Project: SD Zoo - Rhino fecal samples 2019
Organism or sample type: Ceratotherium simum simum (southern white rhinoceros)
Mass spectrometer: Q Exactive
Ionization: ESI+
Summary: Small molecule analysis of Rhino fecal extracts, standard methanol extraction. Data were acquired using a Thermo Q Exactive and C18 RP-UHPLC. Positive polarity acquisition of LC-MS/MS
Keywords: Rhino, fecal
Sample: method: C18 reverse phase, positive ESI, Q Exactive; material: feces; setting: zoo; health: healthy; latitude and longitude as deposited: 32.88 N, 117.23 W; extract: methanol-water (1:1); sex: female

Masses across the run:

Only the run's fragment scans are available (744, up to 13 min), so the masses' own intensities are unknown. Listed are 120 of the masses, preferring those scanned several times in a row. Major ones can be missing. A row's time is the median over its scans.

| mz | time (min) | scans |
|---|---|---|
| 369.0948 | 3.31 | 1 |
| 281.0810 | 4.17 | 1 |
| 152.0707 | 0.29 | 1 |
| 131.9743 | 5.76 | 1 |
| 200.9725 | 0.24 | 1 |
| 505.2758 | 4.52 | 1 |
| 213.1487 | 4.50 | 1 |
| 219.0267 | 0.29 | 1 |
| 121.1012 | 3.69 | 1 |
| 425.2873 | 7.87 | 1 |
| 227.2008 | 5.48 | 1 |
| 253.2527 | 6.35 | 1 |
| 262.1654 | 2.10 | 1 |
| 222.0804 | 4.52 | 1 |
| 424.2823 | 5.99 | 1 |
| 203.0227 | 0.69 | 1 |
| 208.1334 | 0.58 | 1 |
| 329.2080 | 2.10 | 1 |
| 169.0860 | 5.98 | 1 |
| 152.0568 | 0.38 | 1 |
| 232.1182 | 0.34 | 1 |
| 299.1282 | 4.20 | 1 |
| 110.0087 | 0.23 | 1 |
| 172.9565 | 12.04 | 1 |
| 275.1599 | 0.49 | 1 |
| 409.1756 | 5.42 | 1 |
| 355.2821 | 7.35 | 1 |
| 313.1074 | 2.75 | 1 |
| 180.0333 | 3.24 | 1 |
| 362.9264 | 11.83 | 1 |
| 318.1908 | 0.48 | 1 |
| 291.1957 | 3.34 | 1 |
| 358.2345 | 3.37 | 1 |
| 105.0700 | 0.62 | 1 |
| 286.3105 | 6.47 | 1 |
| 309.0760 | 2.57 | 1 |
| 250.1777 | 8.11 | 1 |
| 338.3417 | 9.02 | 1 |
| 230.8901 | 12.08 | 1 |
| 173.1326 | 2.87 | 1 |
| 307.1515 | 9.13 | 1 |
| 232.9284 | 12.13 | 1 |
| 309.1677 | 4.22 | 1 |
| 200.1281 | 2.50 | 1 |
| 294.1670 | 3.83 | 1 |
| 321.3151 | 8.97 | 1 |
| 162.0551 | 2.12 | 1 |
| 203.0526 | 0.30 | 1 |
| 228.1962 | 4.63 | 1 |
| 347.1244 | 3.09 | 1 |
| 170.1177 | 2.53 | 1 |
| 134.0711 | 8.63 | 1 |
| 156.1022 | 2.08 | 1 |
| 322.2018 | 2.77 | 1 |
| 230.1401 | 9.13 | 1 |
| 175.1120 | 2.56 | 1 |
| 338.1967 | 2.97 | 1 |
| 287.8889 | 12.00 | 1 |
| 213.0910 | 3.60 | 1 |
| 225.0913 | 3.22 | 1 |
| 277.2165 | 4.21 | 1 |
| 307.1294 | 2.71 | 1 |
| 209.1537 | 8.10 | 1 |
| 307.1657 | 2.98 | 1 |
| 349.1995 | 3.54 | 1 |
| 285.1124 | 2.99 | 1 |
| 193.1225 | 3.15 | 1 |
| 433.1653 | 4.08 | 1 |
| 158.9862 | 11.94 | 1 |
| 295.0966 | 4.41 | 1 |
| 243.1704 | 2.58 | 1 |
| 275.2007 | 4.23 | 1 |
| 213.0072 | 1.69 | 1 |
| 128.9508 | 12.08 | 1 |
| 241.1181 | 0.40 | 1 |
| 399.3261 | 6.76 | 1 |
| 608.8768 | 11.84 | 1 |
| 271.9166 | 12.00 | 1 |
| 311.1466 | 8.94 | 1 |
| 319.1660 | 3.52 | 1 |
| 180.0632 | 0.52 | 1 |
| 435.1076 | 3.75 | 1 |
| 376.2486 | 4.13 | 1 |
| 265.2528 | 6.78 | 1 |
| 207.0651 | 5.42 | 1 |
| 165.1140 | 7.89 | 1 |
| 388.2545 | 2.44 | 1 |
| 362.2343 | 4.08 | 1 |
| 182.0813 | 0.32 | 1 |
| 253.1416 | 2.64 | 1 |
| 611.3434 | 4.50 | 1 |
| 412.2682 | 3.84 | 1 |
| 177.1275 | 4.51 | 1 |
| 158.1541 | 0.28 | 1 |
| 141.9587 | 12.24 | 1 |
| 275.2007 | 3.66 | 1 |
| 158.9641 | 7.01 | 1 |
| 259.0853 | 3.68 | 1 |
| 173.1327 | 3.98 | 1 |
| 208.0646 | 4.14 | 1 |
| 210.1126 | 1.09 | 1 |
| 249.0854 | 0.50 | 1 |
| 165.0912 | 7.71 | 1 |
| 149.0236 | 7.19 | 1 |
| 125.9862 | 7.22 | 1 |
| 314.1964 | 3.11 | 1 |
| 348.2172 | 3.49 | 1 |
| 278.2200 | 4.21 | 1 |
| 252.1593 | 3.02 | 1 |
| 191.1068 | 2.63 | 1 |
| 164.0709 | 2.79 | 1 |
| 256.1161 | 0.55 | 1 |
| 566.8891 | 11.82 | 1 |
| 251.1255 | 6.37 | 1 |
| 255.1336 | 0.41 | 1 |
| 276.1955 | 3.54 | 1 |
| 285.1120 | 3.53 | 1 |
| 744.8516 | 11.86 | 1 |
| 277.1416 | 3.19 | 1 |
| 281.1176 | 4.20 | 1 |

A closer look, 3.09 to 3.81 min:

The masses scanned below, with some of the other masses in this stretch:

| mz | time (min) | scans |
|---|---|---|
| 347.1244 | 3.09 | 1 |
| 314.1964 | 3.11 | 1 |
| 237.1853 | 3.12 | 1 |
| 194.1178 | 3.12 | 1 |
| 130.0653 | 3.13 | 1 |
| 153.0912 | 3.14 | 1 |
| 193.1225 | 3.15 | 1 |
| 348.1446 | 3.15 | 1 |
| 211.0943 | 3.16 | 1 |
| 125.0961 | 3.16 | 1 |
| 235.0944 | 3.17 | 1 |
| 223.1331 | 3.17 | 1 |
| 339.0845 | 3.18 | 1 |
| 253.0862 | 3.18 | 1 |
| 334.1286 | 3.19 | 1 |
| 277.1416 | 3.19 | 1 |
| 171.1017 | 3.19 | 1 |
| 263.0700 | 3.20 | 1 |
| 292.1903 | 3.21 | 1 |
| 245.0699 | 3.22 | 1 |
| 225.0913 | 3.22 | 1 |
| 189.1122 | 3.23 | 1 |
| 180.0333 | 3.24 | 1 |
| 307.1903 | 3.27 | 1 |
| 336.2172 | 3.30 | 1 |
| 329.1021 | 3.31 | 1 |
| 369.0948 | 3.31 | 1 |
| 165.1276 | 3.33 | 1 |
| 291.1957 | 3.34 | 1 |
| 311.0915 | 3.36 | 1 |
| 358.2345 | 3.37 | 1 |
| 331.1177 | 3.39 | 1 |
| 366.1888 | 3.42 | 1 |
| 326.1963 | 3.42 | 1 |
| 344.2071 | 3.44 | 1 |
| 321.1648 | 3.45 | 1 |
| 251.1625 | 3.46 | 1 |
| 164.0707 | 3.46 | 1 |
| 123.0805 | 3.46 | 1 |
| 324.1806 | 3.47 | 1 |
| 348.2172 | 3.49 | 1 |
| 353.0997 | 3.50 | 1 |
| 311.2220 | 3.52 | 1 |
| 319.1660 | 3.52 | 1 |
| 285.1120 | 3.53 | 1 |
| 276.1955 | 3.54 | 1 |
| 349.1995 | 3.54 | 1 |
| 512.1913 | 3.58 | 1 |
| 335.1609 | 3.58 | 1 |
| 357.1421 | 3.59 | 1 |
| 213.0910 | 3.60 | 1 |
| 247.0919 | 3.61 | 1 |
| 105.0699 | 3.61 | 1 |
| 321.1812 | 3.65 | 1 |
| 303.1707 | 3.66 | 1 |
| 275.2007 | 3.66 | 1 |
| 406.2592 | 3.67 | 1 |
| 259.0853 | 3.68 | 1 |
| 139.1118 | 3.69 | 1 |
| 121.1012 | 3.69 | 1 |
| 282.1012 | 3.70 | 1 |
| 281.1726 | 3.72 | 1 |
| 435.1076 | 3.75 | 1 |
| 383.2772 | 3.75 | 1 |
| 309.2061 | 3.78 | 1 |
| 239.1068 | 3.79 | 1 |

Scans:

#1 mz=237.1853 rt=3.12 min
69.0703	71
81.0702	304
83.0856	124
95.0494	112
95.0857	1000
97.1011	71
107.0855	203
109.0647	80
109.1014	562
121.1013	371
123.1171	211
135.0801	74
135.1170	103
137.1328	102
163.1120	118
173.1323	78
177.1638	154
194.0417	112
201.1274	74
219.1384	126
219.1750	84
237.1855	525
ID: Composition C15H25O2+; not identified further. Estimated probability 1.00.
Peak formulas, by exact mass:
  69.0703 C5H9+
  81.0702 C6H9+
  83.0856 C6H11+
  95.0494 C6H7O+
  95.0857 C7H11+
  97.1011 C7H13+
  107.0855 C8H11+
  109.0647 C7H9O+
  109.1014 C8H13+
  121.1013 C9H13+
  123.1171 C9H15+
  135.0801 C9H11O+
  135.1170 C10H15+
  137.1328 C10H17+
  163.1120 C11H15O+
  173.1323 C13H17+
  177.1638 C13H21+
  219.1750 C15H23O+
  237.1855 C15H25O2+ precursor

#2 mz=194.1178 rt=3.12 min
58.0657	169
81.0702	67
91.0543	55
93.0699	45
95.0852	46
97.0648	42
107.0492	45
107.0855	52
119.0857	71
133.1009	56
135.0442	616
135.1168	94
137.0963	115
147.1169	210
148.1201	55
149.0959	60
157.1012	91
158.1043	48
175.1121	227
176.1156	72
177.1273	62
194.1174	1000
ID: Composition C11H16NO2+; not identified further. Estimated probability 0.99.
Chance of each structure for C11H16NO2 [M]+:
  0.21 (4-carboxyphenyl)methyl-trimethylazanium, C[N+](C)(C)Cc1ccc(C(=O)O)cc1
  0.20 (3-carboxyphenyl)methyl-trimethylazanium, C[N+](C)(C)Cc1cccc(C(=O)O)c1
  0.59 other
Peak formulas, by exact mass:
  58.0657 C3H8N+
  81.0702 C6H9+
  91.0543 C7H7+
  93.0699 C7H9+
  95.0852 C7H11+
  97.0648 C6H9O+
  107.0492 C7H7O+
  107.0855 C8H11+
  119.0857 C9H11+
  133.1009 C10H13+
  135.0442 C8H7O2+
  135.1168 C10H15+
  137.0963 C9H13O+
  149.0959 C10H13O+
  194.1174 C11H16NO2+ precursor

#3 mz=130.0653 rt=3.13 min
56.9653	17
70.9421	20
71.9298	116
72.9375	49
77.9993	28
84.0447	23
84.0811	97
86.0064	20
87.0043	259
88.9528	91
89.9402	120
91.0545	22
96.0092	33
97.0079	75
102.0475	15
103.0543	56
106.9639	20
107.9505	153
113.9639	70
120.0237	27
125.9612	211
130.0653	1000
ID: Tentative composition C9H8N+.

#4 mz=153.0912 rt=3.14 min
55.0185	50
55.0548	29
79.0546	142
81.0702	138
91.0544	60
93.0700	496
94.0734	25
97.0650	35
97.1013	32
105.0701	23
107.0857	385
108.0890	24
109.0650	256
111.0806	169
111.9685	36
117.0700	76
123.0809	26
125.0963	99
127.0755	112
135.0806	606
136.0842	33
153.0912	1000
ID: Composition C9H13O2+; not identified further. Estimated probability 1.00.
Peak formulas, by exact mass:
  55.0185 C3H3O+
  55.0548 C4H7+
  79.0546 C6H7+
  81.0702 C6H9+
  91.0544 C7H7+
  93.0700 C7H9+
  97.0650 C6H9O+
  97.1013 C7H13+
  107.0857 C8H11+
  109.0650 C7H9O+
  111.0806 C7H11O+
  117.0700 C9H9+
  123.0809 C8H11O+
  125.0963 C8H13O+
  127.0755 C7H11O2+
  135.0806 C9H11O+
  153.0912 C9H13O2+ precursor

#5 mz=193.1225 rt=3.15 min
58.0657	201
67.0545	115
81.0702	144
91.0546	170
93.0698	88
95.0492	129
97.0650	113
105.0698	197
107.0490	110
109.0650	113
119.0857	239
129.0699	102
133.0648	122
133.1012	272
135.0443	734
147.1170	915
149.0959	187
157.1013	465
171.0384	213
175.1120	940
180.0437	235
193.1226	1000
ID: Composition C12H17O2+; not identified further. Estimated probability 1.00.
Peak formulas, by exact mass:
  67.0545 C5H7+
  81.0702 C6H9+
  91.0546 C7H7+
  93.0698 C7H9+
  95.0492 C6H7O+
  97.0650 C6H9O+
  105.0698 C8H9+
  107.0490 C7H7O+
  109.0650 C7H9O+
  119.0857 C9H11+
  129.0699 C10H9+
  133.0648 C9H9O+
  133.1012 C10H13+
  135.0443 C8H7O2+
  147.1170 C11H15+
  149.0959 C10H13O+
  157.1013 C12H13+
  175.1120 C12H15O+
  193.1226 C12H17O2+ precursor

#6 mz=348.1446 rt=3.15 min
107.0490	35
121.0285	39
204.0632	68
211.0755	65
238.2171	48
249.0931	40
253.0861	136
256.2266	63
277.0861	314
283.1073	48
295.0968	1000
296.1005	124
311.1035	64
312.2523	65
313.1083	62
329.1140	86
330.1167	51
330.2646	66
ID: Ion C18H22NO6+, likely [M+NH4]+ of C18H18O6; structure open. Estimated probability 0.84.
Chance of each structure for C18H18O6 [M+NH4]+:
  0.12 O=C(O)CCc1ccc(O)c(-c2cc(CCC(=O)O)ccc2O)c1
  0.88 other
Peak formulas, by exact mass:
  211.0755 C14H11O2+
  253.0861 C16H13O3+
  277.0861 C18H13O3+
  295.0968 C18H15O4+
  313.1083 C18H17O5+

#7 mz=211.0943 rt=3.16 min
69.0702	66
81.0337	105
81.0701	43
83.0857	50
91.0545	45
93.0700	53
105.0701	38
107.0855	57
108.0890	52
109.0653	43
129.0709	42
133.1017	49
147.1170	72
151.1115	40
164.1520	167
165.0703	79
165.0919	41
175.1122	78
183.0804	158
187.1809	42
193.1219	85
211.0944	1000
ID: Tentative composition C9H16NaO4+. A better scan would help confirm this.

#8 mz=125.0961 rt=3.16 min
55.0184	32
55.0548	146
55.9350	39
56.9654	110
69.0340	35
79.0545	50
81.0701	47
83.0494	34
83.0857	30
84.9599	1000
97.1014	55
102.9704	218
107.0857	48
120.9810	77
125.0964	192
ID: Ion C8H13O+, likely [M+H]+ of C8H12O; structure open. Much of the strong signal is not assigned to this ion.

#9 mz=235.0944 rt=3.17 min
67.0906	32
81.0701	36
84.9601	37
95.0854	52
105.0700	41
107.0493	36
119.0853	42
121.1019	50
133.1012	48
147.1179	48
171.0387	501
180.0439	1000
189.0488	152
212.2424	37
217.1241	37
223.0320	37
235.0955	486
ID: Tentative composition C11H16NaO4+. Another ion of the same compound would help confirm this. Much of the strong signal is not assigned to this ion.

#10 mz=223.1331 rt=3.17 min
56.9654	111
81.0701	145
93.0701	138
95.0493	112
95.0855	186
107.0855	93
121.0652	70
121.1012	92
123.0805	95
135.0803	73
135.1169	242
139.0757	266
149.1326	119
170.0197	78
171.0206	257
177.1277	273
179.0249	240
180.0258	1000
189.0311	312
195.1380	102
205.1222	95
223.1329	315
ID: Composition C13H19O3+; not identified further.

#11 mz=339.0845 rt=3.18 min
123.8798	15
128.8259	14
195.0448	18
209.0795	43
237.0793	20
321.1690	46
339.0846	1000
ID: Tentative composition C17H16NaO6+. A better scan would help confirm this.

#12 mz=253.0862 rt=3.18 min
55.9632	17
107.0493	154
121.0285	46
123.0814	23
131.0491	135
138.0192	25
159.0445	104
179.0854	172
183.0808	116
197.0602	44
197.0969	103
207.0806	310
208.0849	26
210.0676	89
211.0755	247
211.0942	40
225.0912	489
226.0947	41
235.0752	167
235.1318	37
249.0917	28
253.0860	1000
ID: Composition C16H13O3+; not identified further. Estimated probability 1.00.
Peak formulas, by exact mass:
  107.0493 C7H7O+
  121.0285 C7H5O2+
  131.0491 C9H7O+
  159.0445 C10H7O2+
  179.0854 C14H11+
  183.0808 C13H11O+
  197.0602 C13H9O2+
  197.0969 C14H13O+
  207.0806 C15H11O+
  210.0676 C14H10O2+•
  211.0755 C14H11O2+
  225.0912 C15H13O2+
  235.0752 C16H11O2+
  253.0860 C16H13O3+ precursor

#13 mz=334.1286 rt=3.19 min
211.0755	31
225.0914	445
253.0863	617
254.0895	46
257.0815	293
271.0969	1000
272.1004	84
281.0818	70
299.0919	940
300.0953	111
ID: Ion C17H20NO6+, likely [M+NH4]+ of C17H16O6; structure open. Estimated probability 0.98.
Chance of each structure for C17H16O6 [M+NH4]+:
  0.20 O=C(O)Cc1cc(Cc2ccc(O)c(CC(=O)O)c2)ccc1O
  0.04 O=C(O)CCc1ccc(O)c(-c2cc(CC(=O)O)ccc2O)c1 (in silico)
  0.76 other
Peak formulas, by exact mass:
  225.0914 C15H13O2+
  253.0863 C16H13O3+
  257.0815 C15H13O4+
  271.0969 C16H15O4+
  281.0818 C17H13O4+
  299.0919 C17H15O5+

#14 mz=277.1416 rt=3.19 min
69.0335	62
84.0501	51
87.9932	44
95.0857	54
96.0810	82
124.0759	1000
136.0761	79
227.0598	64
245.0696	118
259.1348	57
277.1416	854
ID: Low-mass fragments fit 124.0759 C7H10NO+, 96.0810 C6H10N+, 95.0857 C7H11+, 69.0335 C4H5O+. No confident formula. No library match.

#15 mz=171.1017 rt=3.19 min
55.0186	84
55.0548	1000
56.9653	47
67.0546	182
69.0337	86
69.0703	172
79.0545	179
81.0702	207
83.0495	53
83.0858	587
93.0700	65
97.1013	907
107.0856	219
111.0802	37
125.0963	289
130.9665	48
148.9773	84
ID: Composition C9H15O3+; not identified further. Estimated probability 1.00.
Peak formulas, by exact mass:
  55.0186 C3H3O+
  55.0548 C4H7+
  67.0546 C5H7+
  69.0337 C4H5O+
  69.0703 C5H9+
  79.0545 C6H7+
  81.0702 C6H9+
  83.0495 C5H7O+
  83.0858 C6H11+
  93.0700 C7H9+
  97.1013 C7H13+
  107.0856 C8H11+
  125.0963 C8H13O+

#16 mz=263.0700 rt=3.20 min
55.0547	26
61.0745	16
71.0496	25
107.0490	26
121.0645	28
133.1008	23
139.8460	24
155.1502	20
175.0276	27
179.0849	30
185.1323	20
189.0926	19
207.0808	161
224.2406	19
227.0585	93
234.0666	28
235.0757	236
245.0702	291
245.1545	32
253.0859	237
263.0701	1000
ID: Tentative composition C17H11O3+. A better scan would help confirm this.

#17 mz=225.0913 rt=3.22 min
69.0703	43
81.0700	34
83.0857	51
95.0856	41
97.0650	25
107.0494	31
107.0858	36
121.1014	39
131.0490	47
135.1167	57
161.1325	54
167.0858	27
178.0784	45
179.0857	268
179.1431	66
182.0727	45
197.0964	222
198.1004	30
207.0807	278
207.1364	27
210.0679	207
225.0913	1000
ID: Composition C15H13O2+; not identified further. Estimated probability 1.00.
Peak formulas, by exact mass:
  107.0494 C7H7O+
  131.0490 C9H7O+
  167.0858 C13H11+
  178.0784 C14H10+•
  179.0857 C14H11+
  182.0727 C13H10O+•
  197.0964 C14H13O+
  207.0807 C15H11O+
  210.0679 C14H10O2+•
  225.0913 C15H13O2+ precursor

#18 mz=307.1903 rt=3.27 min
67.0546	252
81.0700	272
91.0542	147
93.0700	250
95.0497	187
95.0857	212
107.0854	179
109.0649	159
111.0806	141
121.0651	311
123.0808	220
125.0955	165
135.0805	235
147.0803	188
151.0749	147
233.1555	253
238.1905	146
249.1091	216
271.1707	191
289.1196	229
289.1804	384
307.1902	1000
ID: Composition C18H27O4+; not identified further. Estimated probability 1.00.
Peak formulas, by exact mass:
  67.0546 C5H7+
  81.0700 C6H9+
  91.0542 C7H7+
  93.0700 C7H9+
  95.0497 C6H7O+
  95.0857 C7H11+
  107.0854 C8H11+
  109.0649 C7H9O+
  111.0806 C7H11O+
  121.0651 C8H9O+
  123.0808 C8H11O+
  125.0955 C8H13O+
  135.0805 C9H11O+
  147.0803 C10H11O+
  151.0749 C9H11O2+
  289.1804 C18H25O3+
  307.1902 C18H27O4+ precursor

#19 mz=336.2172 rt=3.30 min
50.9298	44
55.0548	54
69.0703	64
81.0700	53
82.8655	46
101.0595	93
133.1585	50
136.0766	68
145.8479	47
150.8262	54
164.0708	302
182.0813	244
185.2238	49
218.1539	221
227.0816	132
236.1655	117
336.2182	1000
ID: Composition C19H30NO4+; not identified further. Estimated probability 0.95.
Peak formulas, by exact mass:
  55.0548 C4H7+
  69.0703 C5H9+
  81.0700 C6H9+
  101.0595 C5H9O2+
  136.0766 C8H10NO+
  164.0708 C9H10NO2+
  182.0813 C9H12NO3+
  218.1539 C14H20NO+
  236.1655 C14H22NO2+
  336.2182 C19H30NO4+ precursor

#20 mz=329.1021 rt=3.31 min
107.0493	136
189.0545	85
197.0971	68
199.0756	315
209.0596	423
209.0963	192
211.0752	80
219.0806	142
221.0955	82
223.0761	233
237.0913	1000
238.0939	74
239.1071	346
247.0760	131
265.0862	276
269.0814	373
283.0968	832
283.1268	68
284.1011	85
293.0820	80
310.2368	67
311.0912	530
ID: Ion C18H17O6+, likely [M+H]+ of C18H16O6; structure open. Estimated probability 0.96.
Peak formulas, by exact mass:
  107.0493 C7H7O+
  189.0545 C11H9O3+
  197.0971 C14H13O+
  199.0756 C13H11O2+
  209.0596 C14H9O2+
  209.0963 C15H13O+
  211.0752 C14H11O2+
  219.0806 C16H11O+
  221.0955 C16H13O+
  223.0761 C15H11O2+
  237.0913 C16H13O2+
  239.1071 C16H15O2+
  247.0760 C17H11O2+
  265.0862 C17H13O3+
  269.0814 C16H13O4+
  283.0968 C17H15O4+
  293.0820 C18H13O4+
  311.0912 C18H15O5+

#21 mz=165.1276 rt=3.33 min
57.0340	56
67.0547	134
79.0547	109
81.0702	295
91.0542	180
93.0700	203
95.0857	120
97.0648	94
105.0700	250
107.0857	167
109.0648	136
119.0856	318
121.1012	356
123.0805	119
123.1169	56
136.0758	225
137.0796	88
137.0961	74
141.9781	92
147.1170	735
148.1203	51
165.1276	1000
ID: Composition C11H17O+; not identified further. Estimated probability 1.00.
Peak formulas, by exact mass:
  57.0340 C3H5O+
  67.0547 C5H7+
  79.0547 C6H7+
  81.0702 C6H9+
  91.0542 C7H7+
  93.0700 C7H9+
  95.0857 C7H11+
  97.0648 C6H9O+
  105.0700 C8H9+
  107.0857 C8H11+
  109.0648 C7H9O+
  119.0856 C9H11+
  121.1012 C9H13+
  123.0805 C8H11O+
  123.1169 C9H15+
  137.0961 C9H13O+
  147.1170 C11H15+
  165.1276 C11H17O+ precursor

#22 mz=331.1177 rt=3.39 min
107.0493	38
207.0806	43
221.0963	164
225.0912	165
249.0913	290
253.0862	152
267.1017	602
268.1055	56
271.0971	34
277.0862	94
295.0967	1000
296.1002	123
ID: Ion C18H19O6+, likely [M+H]+ of C18H18O6; structure open. Estimated probability 0.91.
Chance of each structure for C18H18O6 [M+H]+:
  0.26 O=C(O)CCc1ccc(O)c(-c2cc(CCC(=O)O)ccc2O)c1
  0.08 O=C(O)CCc1ccc(Oc2cc(CCC(=O)O)ccc2O)cc1
  0.66 other
Peak formulas, by exact mass:
  207.0806 C15H11O+
  221.0963 C16H13O+
  225.0912 C15H13O2+
  249.0913 C17H13O2+
  253.0862 C16H13O3+
  267.1017 C17H15O3+
  277.0862 C18H13O3+
  295.0967 C18H15O4+

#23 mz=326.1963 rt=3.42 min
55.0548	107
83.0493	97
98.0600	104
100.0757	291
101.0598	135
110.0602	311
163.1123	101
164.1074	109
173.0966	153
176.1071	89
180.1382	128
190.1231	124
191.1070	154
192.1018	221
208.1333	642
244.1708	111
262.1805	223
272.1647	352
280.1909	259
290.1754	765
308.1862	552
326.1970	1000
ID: Composition C17H28NO5+; not identified further. Estimated probability 0.99.
Peak formulas, by exact mass:
  55.0548 C4H7+
  83.0493 C5H7O+
  98.0600 C5H8NO+
  100.0757 C5H10NO+
  101.0598 C5H9O2+
  110.0602 C6H8NO+
  163.1123 C11H15O+
  164.1074 C10H14NO+
  173.0966 C12H13O+
  176.1071 C11H14NO+
  180.1382 C11H18NO+
  190.1231 C12H16NO+
  191.1070 C12H15O2+
  192.1018 C11H14NO2+
  208.1333 C12H18NO2+
  244.1708 C16H22NO+
  262.1805 C16H24NO2+
  272.1647 C17H22NO2+
  280.1909 C16H26NO3+
  290.1754 C17H24NO3+
  308.1862 C17H26NO4+
  326.1970 C17H28NO5+ precursor

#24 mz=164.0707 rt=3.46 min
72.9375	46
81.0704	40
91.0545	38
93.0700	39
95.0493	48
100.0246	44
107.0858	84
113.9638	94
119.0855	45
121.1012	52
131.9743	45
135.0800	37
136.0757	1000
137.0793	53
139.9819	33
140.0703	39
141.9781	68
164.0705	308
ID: Composition C9H10NO2+; not identified further. Estimated probability 0.98.
Chance of each structure for C9H11NO3 [M+H-H2O]+:
  0.15 Tyrosine, NC(Cc1ccc(O)cc1)C(=O)O
  0.05 2-(2-imino-6-oxocyclohexylidene)propanoic acid, CC(C(=O)O)=C1C(=N)CCCC1=O
  0.04 CC(=O)c1c(CO)cnc(C)c1O
  0.03 3-Hydroxyphenylalanine, NC(Cc1cccc(O)c1)C(=O)O
  0.73 other
Peak formulas, by exact mass:
  81.0704 C6H9+
  95.0493 C6H7O+
  136.0757 C8H10NO+
  164.0705 C9H10NO2+ precursor

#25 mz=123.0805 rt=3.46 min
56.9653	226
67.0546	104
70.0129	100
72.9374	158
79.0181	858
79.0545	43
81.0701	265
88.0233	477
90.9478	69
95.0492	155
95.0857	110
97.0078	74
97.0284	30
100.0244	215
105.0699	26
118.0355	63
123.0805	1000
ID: Ion C8H11O+, likely [M+H]+ of C8H10O; structure open. Estimated probability 0.97. Class: Benzene and substituted derivatives.
Chance of each structure for C8H10O [M+H]+:
  0.09 4-Methylbenzyl alcohol, Cc1ccc(CO)cc1
  0.06 Benzyl methyl ether, COCc1ccccc1
  0.05 1-Phenylethanol, CC(O)c1ccccc1
  0.05 2-Methylbenzyl alcohol, Cc1ccccc1CO
  0.04 2-Phenylethanol, OCCc1ccccc1
  0.71 other
Peak formulas, by exact mass:
  67.0546 C5H7+
  79.0181 C5H3O+
  79.0545 C6H7+
  81.0701 C6H9+
  95.0492 C6H7O+
  95.0857 C7H11+
  123.0805 C8H11O+ precursor

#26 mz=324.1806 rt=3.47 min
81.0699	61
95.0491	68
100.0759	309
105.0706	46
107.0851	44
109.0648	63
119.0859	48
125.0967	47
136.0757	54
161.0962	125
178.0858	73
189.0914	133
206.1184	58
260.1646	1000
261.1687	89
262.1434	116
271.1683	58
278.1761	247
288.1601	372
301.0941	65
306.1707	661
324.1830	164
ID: Composition C17H26NO5+; not identified further. Estimated probability 1.00.
Peak formulas, by exact mass:
  81.0699 C6H9+
  95.0491 C6H7O+
  100.0759 C5H10NO+
  105.0706 C8H9+
  107.0851 C8H11+
  109.0648 C7H9O+
  119.0859 C9H11+
  125.0967 C8H13O+
  136.0757 C8H10NO+
  161.0962 C11H13O+
  178.0858 C10H12NO2+
  189.0914 C12H13O2+
  206.1184 C12H16NO2+
  260.1646 C16H22NO2+
  262.1434 C15H20NO3+
  278.1761 C16H24NO3+
  288.1601 C17H22NO3+
  306.1707 C17H24NO4+
  324.1830 C17H26NO5+ precursor

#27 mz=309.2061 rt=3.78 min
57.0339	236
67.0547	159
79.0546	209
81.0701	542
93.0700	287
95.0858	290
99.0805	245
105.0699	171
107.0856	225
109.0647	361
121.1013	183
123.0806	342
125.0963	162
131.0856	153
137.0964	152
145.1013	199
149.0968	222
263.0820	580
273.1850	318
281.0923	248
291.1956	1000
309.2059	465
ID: Composition C18H29O4+; not identified further. Estimated probability 0.96.
Peak formulas, by exact mass:
  57.0339 C3H5O+
  67.0547 C5H7+
  79.0546 C6H7+
  81.0701 C6H9+
  93.0700 C7H9+
  95.0858 C7H11+
  99.0805 C6H11O+
  105.0699 C8H9+
  107.0856 C8H11+
  109.0647 C7H9O+
  121.1013 C9H13+
  123.0806 C8H11O+
  125.0963 C8H13O+
  131.0856 C10H11+
  137.0964 C9H13O+
  145.1013 C11H13+
  149.0968 C10H13O+
  273.1850 C18H25O2+
  291.1956 C18H27O3+
  309.2059 C18H29O4+ precursor

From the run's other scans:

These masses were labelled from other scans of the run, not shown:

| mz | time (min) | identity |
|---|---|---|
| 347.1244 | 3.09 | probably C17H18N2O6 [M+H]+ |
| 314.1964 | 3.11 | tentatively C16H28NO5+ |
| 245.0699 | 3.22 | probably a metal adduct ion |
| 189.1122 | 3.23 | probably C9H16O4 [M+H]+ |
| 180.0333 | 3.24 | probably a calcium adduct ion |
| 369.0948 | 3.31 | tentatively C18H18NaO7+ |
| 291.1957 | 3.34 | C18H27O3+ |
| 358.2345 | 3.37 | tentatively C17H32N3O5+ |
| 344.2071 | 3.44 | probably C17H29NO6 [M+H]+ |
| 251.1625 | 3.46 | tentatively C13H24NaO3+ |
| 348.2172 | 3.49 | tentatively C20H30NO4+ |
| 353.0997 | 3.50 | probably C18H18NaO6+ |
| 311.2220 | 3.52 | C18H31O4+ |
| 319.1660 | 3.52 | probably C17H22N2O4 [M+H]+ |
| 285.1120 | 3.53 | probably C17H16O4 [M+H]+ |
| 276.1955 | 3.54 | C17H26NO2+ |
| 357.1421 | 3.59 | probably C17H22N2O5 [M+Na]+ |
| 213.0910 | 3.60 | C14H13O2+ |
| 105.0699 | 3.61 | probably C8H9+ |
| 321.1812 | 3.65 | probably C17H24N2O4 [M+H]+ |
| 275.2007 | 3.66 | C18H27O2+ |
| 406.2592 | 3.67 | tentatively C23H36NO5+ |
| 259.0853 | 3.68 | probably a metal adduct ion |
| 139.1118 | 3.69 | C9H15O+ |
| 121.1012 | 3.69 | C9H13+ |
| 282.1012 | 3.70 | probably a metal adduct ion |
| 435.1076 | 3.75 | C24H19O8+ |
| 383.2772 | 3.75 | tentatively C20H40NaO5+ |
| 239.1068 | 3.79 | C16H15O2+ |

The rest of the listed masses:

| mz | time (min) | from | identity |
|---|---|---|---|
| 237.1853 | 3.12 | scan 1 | C15H25O2+ |
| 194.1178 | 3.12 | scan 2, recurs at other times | C11H16NO2+ (perhaps background, or a peak's tail) |
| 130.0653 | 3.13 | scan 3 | tentatively C9H8N+ |
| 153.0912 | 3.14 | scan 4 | C9H13O2+ |
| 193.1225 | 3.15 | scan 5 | C12H17O2+ |
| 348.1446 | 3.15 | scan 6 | probably C18H18O6 [M+NH4]+ |
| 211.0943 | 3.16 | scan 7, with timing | probably [M+Na]+ of the molecule that gives 189.1122 (C9H16O4) |
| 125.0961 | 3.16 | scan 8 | probably C8H12O [M+H]+ (the spectrum may be mixed) |
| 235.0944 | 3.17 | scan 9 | tentatively C11H16NaO4+ (the spectrum may be mixed) |
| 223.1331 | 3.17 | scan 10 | probably C13H19O3+ |
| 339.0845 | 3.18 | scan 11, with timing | probably [M+Na]+ of the molecule that gives 334.1286 (C17H16O6) |
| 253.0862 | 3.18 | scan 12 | C16H13O3+ |
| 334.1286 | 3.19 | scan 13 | probably C17H16O6 [M+NH4]+ |
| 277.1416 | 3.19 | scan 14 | unknown |
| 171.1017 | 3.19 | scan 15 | C9H15O3+ |
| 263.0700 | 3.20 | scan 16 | tentatively C17H11O3+ |
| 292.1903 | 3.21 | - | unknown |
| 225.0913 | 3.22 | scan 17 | C15H13O2+ |
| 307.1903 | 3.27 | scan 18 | C18H27O4+ |
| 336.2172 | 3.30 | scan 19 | C19H30NO4+ |
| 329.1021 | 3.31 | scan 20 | probably C18H16O6 [M+H]+ |
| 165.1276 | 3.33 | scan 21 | C11H17O+ |
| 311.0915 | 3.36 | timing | probably [M+H-H2O]+ of the molecule that gives 329.1021 (C18H16O6) |
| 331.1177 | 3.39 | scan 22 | probably C18H18O6 [M+H]+ |
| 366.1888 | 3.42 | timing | probably [M+Na]+ of the molecule that gives 344.2071 (C17H29NO6) |
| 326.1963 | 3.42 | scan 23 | C17H28NO5+ |
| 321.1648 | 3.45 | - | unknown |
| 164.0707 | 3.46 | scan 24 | C9H10NO2+ |
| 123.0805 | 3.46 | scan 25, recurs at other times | probably C8H10O [M+H]+ (perhaps background, or a peak's tail) |
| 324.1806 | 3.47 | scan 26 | C17H26NO5+ |
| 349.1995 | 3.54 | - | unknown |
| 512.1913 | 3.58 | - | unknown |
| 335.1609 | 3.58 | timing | probably [M+H]+ of the molecule that gives 357.1421 (C17H22N2O5) |
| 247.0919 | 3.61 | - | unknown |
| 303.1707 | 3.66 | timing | probably [M+H-H2O]+ of the molecule that gives 321.1812 (C17H24N2O4) |
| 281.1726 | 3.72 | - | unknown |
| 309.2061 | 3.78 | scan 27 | C18H29O4+ |

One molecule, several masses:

- At 3.19 min, 2 masses probably come from one molecule, C17H16O6: 334.1286 [M+NH4]+ and 339.0845 [M+Na]+.
- At 3.23 min, 2 masses probably come from one molecule, C9H16O4: 189.1122 [M+H]+ and 211.0943 [M+Na]+.
- At 3.31 min, 2 masses probably come from one molecule, C18H16O6: 329.1021 [M+H]+ and 311.0915 [M+H-H2O]+.
- At 3.44 min, 2 masses probably come from one molecule, C17H29NO6: 344.2071 [M+H]+ and 366.1888 [M+Na]+.
- At 3.59 min, 2 masses probably come from one molecule, C17H22N2O5: 357.1421 [M+Na]+ and 335.1609 [M+H]+.
- At 3.65 min, 2 masses probably come from one molecule, C17H24N2O4: 321.1812 [M+H]+ and 303.1707 [M+H-H2O]+.